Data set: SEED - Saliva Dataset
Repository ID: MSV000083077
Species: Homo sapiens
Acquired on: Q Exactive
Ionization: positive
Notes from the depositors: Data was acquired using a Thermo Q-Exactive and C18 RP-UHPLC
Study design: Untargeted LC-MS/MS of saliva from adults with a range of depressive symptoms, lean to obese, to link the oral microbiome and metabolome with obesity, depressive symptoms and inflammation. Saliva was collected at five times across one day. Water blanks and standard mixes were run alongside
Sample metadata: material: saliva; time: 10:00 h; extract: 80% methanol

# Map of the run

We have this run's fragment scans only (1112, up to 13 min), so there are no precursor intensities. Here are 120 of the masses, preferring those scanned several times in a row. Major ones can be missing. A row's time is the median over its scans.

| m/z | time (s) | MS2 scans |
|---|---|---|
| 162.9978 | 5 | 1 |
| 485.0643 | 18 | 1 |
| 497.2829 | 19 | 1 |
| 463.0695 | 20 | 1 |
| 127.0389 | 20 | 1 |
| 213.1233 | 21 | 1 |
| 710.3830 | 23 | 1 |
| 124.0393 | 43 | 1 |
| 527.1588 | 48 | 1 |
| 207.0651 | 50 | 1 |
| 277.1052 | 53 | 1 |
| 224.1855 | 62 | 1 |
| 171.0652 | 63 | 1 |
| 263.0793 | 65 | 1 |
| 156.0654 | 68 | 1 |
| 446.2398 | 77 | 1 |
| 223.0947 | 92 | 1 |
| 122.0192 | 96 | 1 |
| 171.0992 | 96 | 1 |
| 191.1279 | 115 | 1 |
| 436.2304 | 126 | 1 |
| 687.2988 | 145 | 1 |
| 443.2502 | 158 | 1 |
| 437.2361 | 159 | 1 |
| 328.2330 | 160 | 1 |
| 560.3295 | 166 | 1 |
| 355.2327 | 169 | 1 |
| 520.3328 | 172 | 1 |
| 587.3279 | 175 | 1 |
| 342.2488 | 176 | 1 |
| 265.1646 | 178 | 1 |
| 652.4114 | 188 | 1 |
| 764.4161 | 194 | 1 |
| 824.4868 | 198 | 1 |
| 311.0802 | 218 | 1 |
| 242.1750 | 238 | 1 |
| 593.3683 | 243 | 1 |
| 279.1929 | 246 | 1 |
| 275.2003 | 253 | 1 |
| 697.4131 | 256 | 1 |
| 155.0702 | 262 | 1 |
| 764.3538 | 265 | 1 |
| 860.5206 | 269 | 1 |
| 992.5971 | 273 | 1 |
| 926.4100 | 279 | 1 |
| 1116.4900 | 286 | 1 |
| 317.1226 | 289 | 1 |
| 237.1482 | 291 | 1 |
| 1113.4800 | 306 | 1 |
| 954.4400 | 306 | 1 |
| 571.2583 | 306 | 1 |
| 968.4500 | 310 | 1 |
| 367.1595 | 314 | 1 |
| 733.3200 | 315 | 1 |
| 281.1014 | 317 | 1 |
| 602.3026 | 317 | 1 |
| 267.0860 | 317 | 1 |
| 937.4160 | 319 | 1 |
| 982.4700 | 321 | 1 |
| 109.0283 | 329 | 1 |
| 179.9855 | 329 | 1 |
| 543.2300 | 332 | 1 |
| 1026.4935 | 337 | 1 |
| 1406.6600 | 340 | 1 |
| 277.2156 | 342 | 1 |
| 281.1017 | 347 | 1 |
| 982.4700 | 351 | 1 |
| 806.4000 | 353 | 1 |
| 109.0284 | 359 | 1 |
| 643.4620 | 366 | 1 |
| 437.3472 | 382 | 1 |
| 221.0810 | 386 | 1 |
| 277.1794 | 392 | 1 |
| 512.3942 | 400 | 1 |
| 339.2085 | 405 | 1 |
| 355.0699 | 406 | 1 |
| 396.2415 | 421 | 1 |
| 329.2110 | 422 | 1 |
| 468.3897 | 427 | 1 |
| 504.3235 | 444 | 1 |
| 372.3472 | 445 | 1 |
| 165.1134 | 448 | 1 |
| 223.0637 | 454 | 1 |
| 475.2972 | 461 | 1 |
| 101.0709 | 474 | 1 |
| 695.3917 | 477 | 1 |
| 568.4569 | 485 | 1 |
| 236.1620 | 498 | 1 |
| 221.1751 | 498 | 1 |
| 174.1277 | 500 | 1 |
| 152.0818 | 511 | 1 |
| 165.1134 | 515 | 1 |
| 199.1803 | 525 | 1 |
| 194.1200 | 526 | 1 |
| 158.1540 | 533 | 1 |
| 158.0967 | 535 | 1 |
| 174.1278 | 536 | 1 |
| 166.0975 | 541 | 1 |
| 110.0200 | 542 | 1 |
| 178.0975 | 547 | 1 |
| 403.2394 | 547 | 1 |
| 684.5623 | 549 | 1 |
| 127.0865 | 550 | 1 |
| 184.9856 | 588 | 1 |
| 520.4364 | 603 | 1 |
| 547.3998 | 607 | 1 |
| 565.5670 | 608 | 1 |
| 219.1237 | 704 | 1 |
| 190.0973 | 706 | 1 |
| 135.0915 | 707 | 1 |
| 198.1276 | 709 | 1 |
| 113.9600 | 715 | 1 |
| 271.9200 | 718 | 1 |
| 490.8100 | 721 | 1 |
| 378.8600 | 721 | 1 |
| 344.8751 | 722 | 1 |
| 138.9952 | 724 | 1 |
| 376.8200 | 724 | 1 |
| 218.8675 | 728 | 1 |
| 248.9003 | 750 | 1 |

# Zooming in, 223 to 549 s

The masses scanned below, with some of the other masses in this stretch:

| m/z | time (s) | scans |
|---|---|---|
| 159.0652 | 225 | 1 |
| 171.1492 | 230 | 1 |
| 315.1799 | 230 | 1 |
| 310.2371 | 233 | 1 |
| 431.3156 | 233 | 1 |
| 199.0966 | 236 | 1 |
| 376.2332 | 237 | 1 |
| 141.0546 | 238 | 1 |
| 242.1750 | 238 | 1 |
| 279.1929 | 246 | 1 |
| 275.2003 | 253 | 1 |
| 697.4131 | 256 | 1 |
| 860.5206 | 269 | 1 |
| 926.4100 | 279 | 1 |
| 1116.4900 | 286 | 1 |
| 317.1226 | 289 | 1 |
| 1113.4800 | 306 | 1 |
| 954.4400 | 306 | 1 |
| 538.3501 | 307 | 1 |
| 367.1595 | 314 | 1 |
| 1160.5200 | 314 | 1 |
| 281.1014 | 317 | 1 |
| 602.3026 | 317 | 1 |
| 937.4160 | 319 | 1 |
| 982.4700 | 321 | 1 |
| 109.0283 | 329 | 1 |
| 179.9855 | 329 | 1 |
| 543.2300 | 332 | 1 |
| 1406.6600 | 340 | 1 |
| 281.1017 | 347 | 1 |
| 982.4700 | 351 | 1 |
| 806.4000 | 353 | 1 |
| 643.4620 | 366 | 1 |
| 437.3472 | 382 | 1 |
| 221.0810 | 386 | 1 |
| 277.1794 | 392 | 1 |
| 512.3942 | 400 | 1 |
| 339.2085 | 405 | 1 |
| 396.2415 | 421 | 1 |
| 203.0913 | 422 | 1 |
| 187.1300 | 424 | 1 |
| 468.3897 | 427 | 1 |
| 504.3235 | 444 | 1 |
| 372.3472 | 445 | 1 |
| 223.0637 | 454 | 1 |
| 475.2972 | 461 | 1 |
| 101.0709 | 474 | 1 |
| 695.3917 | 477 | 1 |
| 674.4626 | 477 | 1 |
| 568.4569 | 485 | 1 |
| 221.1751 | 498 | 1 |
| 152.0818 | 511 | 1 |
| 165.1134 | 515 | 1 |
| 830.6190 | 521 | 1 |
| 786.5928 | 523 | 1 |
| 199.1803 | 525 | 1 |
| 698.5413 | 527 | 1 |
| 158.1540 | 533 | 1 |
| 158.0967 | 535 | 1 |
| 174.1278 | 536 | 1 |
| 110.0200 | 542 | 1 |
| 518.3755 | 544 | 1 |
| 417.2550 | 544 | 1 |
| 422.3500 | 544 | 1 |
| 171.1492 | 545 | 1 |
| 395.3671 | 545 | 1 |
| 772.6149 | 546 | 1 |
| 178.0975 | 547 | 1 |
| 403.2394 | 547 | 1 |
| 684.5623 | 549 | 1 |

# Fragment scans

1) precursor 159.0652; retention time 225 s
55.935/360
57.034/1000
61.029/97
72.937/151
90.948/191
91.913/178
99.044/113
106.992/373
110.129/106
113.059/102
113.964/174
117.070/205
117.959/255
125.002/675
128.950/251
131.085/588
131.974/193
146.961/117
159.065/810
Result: Ion formula C7H11O4+; adduct and structure open. This scan alone may not settle the call.

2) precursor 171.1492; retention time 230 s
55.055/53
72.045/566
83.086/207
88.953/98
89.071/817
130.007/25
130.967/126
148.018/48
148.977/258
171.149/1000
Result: Ion C9H19N2O+, likely [M+H]+ of C9H18N2O; structure open.
Candidates for C9H18N2O [M+H]+, with the chance of each: 0.14 3-Cyclohexyl-1,1-dimethylurea, CN(C)C(=O)NC1CCCCC1 | 0.86 not listed
Peak formulas, by exact mass: 55.055 = C4H7+ (C5H12N2O lost) | 72.045 = C3H6NO+ (C6H13N lost) | 83.086 = C6H11+ (C3H8N2O lost) | 89.071 = C3H9N2O+ (C6H10 lost) | 171.149 = precursor

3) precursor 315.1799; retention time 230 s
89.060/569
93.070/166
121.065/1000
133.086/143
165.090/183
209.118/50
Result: [M+H]+ of C16H26O6, probably 2-[2-[2-[2-(2-phenoxyethoxy)ethoxy]ethoxy]ethoxy]ethanol, OCCOCCOCCOCCOCCOc1ccccc1.
Candidates for C16H26O6 [M+H]+, with the chance of each: 0.72 2-[2-[2-[2-(2-phenoxyethoxy)ethoxy]ethoxy]ethoxy]ethanol, OCCOCCOCCOCCOCCOc1ccccc1 | 0.28 not listed
Peak formulas, by exact mass: 89.060 = C4H9O2+ from *CCOCCO | 93.070 = C7H9+ | 121.065 = C8H9O+ from *CCOc1ccccc1 | 133.086 = C6H13O3+ from *CCOCCOCCO | 165.090 = C10H13O2+ from *CCOCCOc1ccccc1 | 209.118 = C12H17O3+ from *CCOCCOCCOc1ccccc1

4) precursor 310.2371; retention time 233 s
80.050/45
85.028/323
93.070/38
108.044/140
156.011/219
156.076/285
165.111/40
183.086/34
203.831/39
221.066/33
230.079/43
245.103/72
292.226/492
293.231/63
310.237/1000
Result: Ion formula C18H32NO3+; adduct and structure open. This scan alone may not settle the call.
Peak formulas, by exact mass: 80.050 = C5H6N+ | 85.028 = C4H5O2+ | 93.070 = C7H9+ | 108.044 = C6H6NO+ | 292.226 = C18H30NO2+ (H2O lost) | 310.237 = precursor

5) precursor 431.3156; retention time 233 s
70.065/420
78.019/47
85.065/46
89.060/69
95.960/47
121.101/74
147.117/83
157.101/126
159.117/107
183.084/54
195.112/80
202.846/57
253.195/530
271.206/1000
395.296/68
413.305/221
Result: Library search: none. No confident formula. Precursor loses H2O to 413.305. Low-mass fragments fit 159.117 C12H15+, 157.101 C12H13+, 147.117 C11H15+, 121.101 C9H13+, 89.060 C4H9O2+, 70.065 C4H8N+.

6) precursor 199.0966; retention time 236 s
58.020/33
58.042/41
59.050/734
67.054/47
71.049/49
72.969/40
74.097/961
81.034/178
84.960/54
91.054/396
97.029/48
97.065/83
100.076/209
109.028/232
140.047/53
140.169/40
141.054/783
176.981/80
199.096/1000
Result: Ion C10H15O4+, likely [M+H]+ of C10H14O4; structure open.
Peak formulas, by exact mass: 59.050 = C3H7O+ (C7H8O3 lost) | 67.054 = C5H7+ (C5H8O4 lost) | 71.049 = C4H7O+ (C6H8O3 lost) | 81.034 = C5H5O+ (C5H10O3 lost) | 91.054 = C7H7+ (C3H8O4 lost) | 97.029 = C5H5O2+ (C5H10O2 lost) | 97.065 = C6H9O+ (C4H6O3 lost) | 109.028 = C6H5O2+ (C4H10O2 lost) | 141.054 = C7H9O3+ (C3H6O lost) | 199.096 = precursor

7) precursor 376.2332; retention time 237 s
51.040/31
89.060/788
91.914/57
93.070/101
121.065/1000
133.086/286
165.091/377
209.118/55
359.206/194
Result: [M+NH4]+ of C18H30O7, probably OCCOCCOCCOCCOCCOCCOc1ccccc1.
Candidates for C18H30O7 [M+NH4]+, with the chance of each: 0.77 OCCOCCOCCOCCOCCOCCOc1ccccc1 | 0.23 not listed
Peak formulas, by exact mass: 89.060 = C4H9O2+ from *CCOCCO | 93.070 = C7H9+ | 121.065 = C8H9O+ from *CCOc1ccccc1 | 133.086 = C6H13O3+ from *CCOCCOCCO | 165.091 = C10H13O2+ from *CCOCCOc1ccccc1 | 359.206 = C18H31O7+ (NH3 lost)

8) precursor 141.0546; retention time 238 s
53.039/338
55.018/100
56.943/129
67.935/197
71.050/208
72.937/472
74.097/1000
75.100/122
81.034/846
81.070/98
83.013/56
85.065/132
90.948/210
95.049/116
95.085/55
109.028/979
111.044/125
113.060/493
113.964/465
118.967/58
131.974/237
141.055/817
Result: Ion C7H9O3+, likely [M+H]+ of C7H8O3; structure open.
Peak formulas, by exact mass: 53.039 = C4H5+ (C3H4O3 lost) | 55.018 = C3H3O+ (C4H6O2 lost) | 71.050 = C4H7O+ (C3H2O2 lost) | 81.034 = C5H5O+ (C2H4O2 lost) | 83.013 = C4H3O2+ (C3H6O lost) | 85.065 = C5H9O+ (C2O2 lost) | 95.049 = C6H7O+ (CH2O2 lost) | 109.028 = C6H5O2+ (CH4O lost) | 111.044 = C6H7O2+ (CH2O lost) | 113.060 = C6H9O2+ (CO lost) | 141.055 = precursor

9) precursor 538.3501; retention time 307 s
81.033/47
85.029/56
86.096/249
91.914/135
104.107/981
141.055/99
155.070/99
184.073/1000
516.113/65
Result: Likely the lipid LPC 18:1;O (C26H52NO8P, [M+H]+).
Peak formulas, by exact mass: 81.033 = C5H5O+ | 85.029 = C4H5O2+ | 86.096 = C5H12N+ | 104.107 = C5H14NO+ | 141.055 = C7H9O3+ | 155.070 = C8H11O3+ | 184.073 = C5H15NO4P+

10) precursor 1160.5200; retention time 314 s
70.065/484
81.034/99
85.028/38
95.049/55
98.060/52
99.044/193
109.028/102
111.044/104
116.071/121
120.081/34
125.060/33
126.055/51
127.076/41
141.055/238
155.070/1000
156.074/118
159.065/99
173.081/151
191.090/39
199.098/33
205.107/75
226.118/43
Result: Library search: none. No confident formula. Low-mass fragments fit 159.065 C7H11O4+, 155.070 C8H11O3+, 141.055 C7H9O3+, 126.055 C6H8NO2+, 116.071 C5H10NO2+, 111.044 C6H7O2+, 109.028 C6H5O2+, 99.044 C5H7O2+, 98.060 C5H8NO+, 95.049 C6H7O+, 81.034 C5H5O+, 70.065 C4H8N+.

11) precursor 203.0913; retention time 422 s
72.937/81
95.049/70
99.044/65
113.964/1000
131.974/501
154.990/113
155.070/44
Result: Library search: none. No confident formula. Low-mass fragments fit 99.044 C5H7O2+, 95.049 C6H7O+.

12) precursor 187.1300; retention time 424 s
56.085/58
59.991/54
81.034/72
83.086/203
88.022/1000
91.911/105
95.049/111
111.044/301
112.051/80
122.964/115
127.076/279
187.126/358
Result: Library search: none. No confident formula. Low-mass fragments fit 127.076 C7H11O2+.

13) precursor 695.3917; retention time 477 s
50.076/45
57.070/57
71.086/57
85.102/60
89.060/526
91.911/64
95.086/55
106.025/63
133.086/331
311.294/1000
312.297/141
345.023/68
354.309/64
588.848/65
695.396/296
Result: [M+K]+ of C39H60O8, probably CC(C)(C)c1cc(CCC(=O)OCC(CO)(CO)COC(=O)CCc2cc(C(C)(C)C)c(O)c(C(C)(C)C)c2)cc(C(C)(C)C)c1O. Another ion of the same compound would help confirm this.
Peak formulas, by exact mass: 57.070 = C4H9+ from *C(C)(C)C | 71.086 = C5H11+ | 85.102 = C6H13+ | 95.086 = C7H11+ | 311.294 = C20H39O2+ | 695.396 = precursor

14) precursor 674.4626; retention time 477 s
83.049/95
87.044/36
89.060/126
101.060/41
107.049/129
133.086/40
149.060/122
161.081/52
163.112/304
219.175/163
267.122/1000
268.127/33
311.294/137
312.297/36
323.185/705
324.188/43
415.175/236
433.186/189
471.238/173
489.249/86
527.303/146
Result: Elutes with scan 13, and together they fit one molecule, C39H60O8, as [M+K]+ there and [M+NH4]+ here. [M+NH4]+ of C39H60O8, probably CC(C)(C)c1cc(CCC(=O)OCC(CO)(CO)COC(=O)CCc2cc(C(C)(C)C)c(O)c(C(C)(C)C)c2)cc(C(C)(C)C)c1O. Class: Benzene and substituted derivatives.
Candidates for C39H60O8 [M+NH4]+, with the chance of each: 0.76 CC(C)(C)c1cc(CCC(=O)OCC(CO)(CO)COC(=O)CCc2cc(C(C)(C)C)c(O)c(C(C)(C)C)c2)cc(C(C)(C)C)c1O | 0.24 not listed
Peak formulas, by exact mass: 83.049 = C5H7O+ | 101.060 = C5H9O2+ | 107.049 = C7H7O+ hydroxybenzyl | 149.060 = C9H9O2+ | 161.081 = C7H13O4+ | 163.112 = C11H15O+ | 219.175 = C15H23O+ from *Cc1cc(C(C)(C)C)c(O)c(C(C)(C)C)c1 | 267.122 = C14H19O5+ | 311.294 = C20H39O2+ | 323.185 = C18H27O5+ | 433.186 = C23H29O8+ | 489.249 = C27H37O8+ (C12H27N lost)

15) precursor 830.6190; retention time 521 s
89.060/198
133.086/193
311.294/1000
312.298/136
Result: [M+NH4]+ of C42H84O14; probably CCCCCCCCCCCCCCCCCC(=O)OCCOCCOCCOCCOCCOCCOCCOCCOCCOCCOCCOCCO or a near isomer.
Peak formulas, by exact mass: 89.060 = C4H9O2+ | 133.086 = C6H13O3+ | 311.294 = C20H39O2+

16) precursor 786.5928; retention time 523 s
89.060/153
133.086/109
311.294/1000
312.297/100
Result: Tentatively CCCCCCCCCCCCCCCCCC(=O)OCCOCCOCCOCCOCCOCCOCCOCCOCCOCCOCCO or a related isomer (C40H80O13, [M+NH4]+). Class: Fatty Acyls.
Peak formulas, by exact mass: 89.060 = C4H9O2+ | 133.086 = C6H13O3+ | 311.294 = C20H39O2+

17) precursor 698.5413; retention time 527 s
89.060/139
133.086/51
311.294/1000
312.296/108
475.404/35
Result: [M+NH4]+ of C36H72O11; probably CCCCCCCCCCCCCCCCCC(=O)OCCOCCOCCOCCOCCOCCOCCOCCOCCO or a near isomer.
Peak formulas, by exact mass: 89.060 = C4H9O2+ | 133.086 = C6H13O3+ | 311.294 = C20H39O2+

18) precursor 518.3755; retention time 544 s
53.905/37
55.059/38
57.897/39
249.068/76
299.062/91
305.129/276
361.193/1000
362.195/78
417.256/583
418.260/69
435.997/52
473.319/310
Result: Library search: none. Tentative formulas, best first: C31H53NO3P+ 0.23. Precursor loses C2H7N to 473.319.

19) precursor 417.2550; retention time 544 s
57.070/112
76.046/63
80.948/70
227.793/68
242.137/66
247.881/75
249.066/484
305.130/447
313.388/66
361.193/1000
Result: Ion C25H38O3P+, likely [M+H]+ of C25H37O3P; structure open.
Candidates for C25H37O3P [M+H]+, with the chance of each: 0.08 CC(C)(C)c1ccc(OP(C)(=O)Oc2ccc(C(C)(C)C)cc2C(C)(C)C)cc1 (in silico) | 0.05 Cc1ccc(OP(O)Oc2ccc(C(C)(C)C)cc2C(C)(C)C)c(C(C)(C)C)c1 | 0.04 Cc1cc(C(C)(C)C)ccc1OP(O)Oc1ccc(C(C)(C)C)cc1C(C)(C)C | 0.83 not listed
Peak formulas, by exact mass: 57.070 = C4H9+ | 249.066 = C13H14O3P+ (C12H24 lost) | 305.130 = C17H22O3P+ (C8H16 lost) | 361.193 = C21H30O3P+ (C4H8 lost)

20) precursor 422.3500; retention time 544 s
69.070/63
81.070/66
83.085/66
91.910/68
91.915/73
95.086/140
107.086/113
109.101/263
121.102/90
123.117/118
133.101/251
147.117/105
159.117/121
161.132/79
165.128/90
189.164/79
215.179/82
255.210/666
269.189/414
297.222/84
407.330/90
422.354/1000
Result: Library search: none. No confident formula. Low-mass fragments fit 165.128 C11H17O+, 161.132 C12H17+, 159.117 C12H15+, 147.117 C11H15+, 133.101 C10H13+, 123.117 C9H15+, 109.101 C8H13+, 107.086 C8H11+, 95.086 C7H11+, 83.085 C6H11+, 81.070 C6H9+, 69.070 C5H9+.

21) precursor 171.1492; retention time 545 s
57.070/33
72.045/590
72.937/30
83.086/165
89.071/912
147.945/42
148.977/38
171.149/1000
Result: Ion C9H19N2O+, likely [M+H]+ of C9H18N2O; structure open.
Candidates for C9H18N2O [M+H]+, with the chance of each: 0.22 3-Cyclohexyl-1,1-dimethylurea, CN(C)C(=O)NC1CCCCC1 | 0.78 not listed
Peak formulas, by exact mass: 72.045 = C3H6NO+ (C6H13N lost) | 83.086 = C6H11+ (C3H8N2O lost) | 89.071 = C3H9N2O+ (C6H10 lost) | 171.149 = precursor

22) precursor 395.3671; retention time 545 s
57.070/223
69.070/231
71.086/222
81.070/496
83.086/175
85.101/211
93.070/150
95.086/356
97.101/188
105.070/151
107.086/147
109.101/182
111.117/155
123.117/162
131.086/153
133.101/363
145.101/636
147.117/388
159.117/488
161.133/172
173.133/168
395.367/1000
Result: Ion C29H47+, likely [M+H-2H2O]+ of C29H50O2; structure open.
Peak formulas, by exact mass: 57.070 = C4H9+ | 69.070 = C5H9+ | 71.086 = C5H11+ | 81.070 = C6H9+ | 83.086 = C6H11+ | 85.101 = C6H13+ | 93.070 = C7H9+ | 95.086 = C7H11+ | 97.101 = C7H13+ | 105.070 = C8H9+ | 107.086 = C8H11+ | 109.101 = C8H13+ | 111.117 = C8H15+ | 123.117 = C9H15+ | 131.086 = C10H11+ | 133.101 = C10H13+ | 145.101 = C11H13+ | 147.117 = C11H15+ | 159.117 = C12H15+ | 161.133 = C12H17+ | 173.133 = C13H17+ | 395.367 = precursor

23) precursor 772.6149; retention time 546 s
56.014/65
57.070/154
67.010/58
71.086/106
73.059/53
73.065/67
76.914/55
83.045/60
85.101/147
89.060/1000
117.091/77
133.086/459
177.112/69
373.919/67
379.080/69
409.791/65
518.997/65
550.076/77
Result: Tentatively CCCCCCCCCCCCCCCCCCOCCOCCOCCOCCOCCOCCOCCOCCOCCOCCOCCO or a related isomer (C40H82O12, [M+NH4]+).
Peak formulas, by exact mass: 57.070 = C4H9+ | 71.086 = C5H11+ | 73.065 = C4H9O+ | 85.101 = C6H13+ | 89.060 = C4H9O2+ | 117.091 = C6H13O2+ | 133.086 = C6H13O3+ | 177.112 = C8H17O4+

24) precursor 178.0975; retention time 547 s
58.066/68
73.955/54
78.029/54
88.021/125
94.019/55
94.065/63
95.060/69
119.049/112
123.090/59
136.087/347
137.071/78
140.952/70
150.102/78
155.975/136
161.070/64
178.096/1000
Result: Ion C9H12N3O+, likely [M+H]+ of C9H11N3O; structure open. This scan alone may not settle the call.
Peak formulas, by exact mass: 58.066 = C3H8N+ (C6H4N2O lost) | 94.065 = C6H8N+ (C3H4N2O lost) | 95.060 = C5H7N2+ (C4H5NO lost) | 119.049 = C8H7O+ (CH5N3 lost) | 136.087 = C7H10N3+ (C2H2O lost) | 137.071 = C7H9N2O+ (C2H3N lost) | 150.102 = C8H12N3+ (CO lost) | 161.070 = C9H9N2O+ (NH3 lost) | 178.096 = precursor

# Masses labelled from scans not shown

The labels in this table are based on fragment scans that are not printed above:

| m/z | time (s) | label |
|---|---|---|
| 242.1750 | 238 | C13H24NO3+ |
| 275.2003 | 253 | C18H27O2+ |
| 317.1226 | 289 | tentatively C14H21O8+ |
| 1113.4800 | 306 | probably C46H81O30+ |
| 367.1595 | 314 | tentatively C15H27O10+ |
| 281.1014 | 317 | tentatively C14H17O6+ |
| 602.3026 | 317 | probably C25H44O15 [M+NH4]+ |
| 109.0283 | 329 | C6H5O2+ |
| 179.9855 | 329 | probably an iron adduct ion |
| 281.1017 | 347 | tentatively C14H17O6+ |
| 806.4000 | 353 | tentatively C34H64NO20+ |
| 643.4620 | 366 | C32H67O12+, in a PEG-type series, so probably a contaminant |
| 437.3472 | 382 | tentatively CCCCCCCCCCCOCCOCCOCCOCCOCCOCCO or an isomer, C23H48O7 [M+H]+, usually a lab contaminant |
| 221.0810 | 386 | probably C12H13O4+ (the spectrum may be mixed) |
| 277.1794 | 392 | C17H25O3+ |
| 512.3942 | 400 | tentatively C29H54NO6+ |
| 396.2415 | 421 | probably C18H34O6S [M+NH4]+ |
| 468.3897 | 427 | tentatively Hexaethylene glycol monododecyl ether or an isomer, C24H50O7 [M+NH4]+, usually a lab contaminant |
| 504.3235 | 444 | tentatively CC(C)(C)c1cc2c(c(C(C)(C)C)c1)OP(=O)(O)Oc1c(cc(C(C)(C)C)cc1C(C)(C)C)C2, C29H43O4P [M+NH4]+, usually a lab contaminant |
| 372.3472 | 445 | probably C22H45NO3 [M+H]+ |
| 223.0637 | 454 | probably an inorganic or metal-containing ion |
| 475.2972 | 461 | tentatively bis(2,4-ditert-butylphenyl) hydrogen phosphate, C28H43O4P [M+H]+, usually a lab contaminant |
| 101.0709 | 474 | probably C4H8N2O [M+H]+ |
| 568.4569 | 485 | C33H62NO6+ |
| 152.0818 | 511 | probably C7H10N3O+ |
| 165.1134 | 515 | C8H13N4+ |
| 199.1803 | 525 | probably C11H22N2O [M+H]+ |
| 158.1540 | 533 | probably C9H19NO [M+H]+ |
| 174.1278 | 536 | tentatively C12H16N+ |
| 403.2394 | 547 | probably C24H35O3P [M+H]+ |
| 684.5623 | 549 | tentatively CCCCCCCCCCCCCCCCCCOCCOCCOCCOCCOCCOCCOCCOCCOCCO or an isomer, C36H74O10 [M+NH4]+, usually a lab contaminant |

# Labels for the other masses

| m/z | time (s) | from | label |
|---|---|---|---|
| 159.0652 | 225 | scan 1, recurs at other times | probably C7H11O4+ (perhaps background, or a peak's tail) |
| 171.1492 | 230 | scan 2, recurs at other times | probably C9H18N2O [M+H]+ (perhaps background, or a peak's tail) |
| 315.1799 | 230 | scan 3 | likely 2-[2-[2-[2-(2-phenoxyethoxy)ethoxy]ethoxy]ethoxy]ethanol, C16H26O6 [M+H]+, usually a lab contaminant |
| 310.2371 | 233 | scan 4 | probably C18H32NO3+ |
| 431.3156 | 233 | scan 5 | unknown |
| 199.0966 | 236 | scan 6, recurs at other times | probably C10H14O4 [M+H]+ (perhaps background, or a peak's tail) |
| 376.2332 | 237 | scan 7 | likely OCCOCCOCCOCCOCCOCCOc1ccccc1, C18H30O7 [M+NH4]+, usually a lab contaminant |
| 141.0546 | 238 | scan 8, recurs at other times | probably C7H8O3 [M+H]+ (perhaps background, or a peak's tail) |
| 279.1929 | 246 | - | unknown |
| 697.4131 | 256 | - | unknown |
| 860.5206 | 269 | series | probably an ethoxylated polymer, in a series 44.026 Da apart in neutral mass |
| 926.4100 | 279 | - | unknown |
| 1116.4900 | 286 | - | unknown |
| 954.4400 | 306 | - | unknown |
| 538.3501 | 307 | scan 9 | likely LPC 18:1;O, C26H52NO8P [M+H]+ |
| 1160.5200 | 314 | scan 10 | unknown |
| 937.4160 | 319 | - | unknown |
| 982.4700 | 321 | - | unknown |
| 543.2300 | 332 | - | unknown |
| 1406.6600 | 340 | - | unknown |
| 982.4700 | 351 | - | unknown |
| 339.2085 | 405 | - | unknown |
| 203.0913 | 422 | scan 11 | unknown |
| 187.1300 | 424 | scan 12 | unknown |
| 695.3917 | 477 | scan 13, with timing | probably [M+K]+ of the molecule that gives 674.4626 (C39H60O8), usually a lab contaminant |
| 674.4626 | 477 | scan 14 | likely CC(C)(C)c1cc(CCC(=O)OCC(CO)(CO)COC(=O)CCc2cc(C(C)(C)C)c(O)c(C(C)(C)C)c2)cc(C(C)(C)C)c1O, C39H60O8 [M+NH4]+, usually a lab contaminant |
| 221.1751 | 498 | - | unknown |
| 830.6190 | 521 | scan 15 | likely CCCCCCCCCCCCCCCCCC(=O)OCCOCCOCCOCCOCCOCCOCCOCCOCCOCCOCCOCCO or an isomer, C42H84O14 [M+NH4]+, usually a lab contaminant |
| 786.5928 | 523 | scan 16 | tentatively CCCCCCCCCCCCCCCCCC(=O)OCCOCCOCCOCCOCCOCCOCCOCCOCCOCCOCCO or an isomer, C40H80O13 [M+NH4]+, usually a lab contaminant |
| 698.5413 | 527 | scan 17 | likely CCCCCCCCCCCCCCCCCC(=O)OCCOCCOCCOCCOCCOCCOCCOCCOCCO or an isomer, C36H72O11 [M+NH4]+, usually a lab contaminant |
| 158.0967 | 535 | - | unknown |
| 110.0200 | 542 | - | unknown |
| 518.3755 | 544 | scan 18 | unknown |
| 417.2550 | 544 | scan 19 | probably C25H37O3P [M+H]+ |
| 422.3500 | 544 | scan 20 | unknown |
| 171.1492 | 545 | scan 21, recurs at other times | probably C9H18N2O [M+H]+ (perhaps background, or a peak's tail) |
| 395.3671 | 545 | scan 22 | probably C29H50O2 [M+H-2H2O]+ |
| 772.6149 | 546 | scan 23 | tentatively CCCCCCCCCCCCCCCCCCOCCOCCOCCOCCOCCOCCOCCOCCOCCOCCOCCO or an isomer, C40H82O12 [M+NH4]+, usually a lab contaminant |
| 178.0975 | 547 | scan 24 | probably C9H11N3O [M+H]+ |

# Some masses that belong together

- At 477 s, 2 masses probably come from one molecule, likely CC(C)(C)c1cc(CCC(=O)OCC(CO)(CO)COC(=O)CCc2cc(C(C)(C)C)c(O)c(C(C)(C)C)c2)cc(C(C)(C)C)c1O (C39H60O8), usually a lab contaminant: 674.4626 [M+NH4]+ and 695.3917 [M+K]+.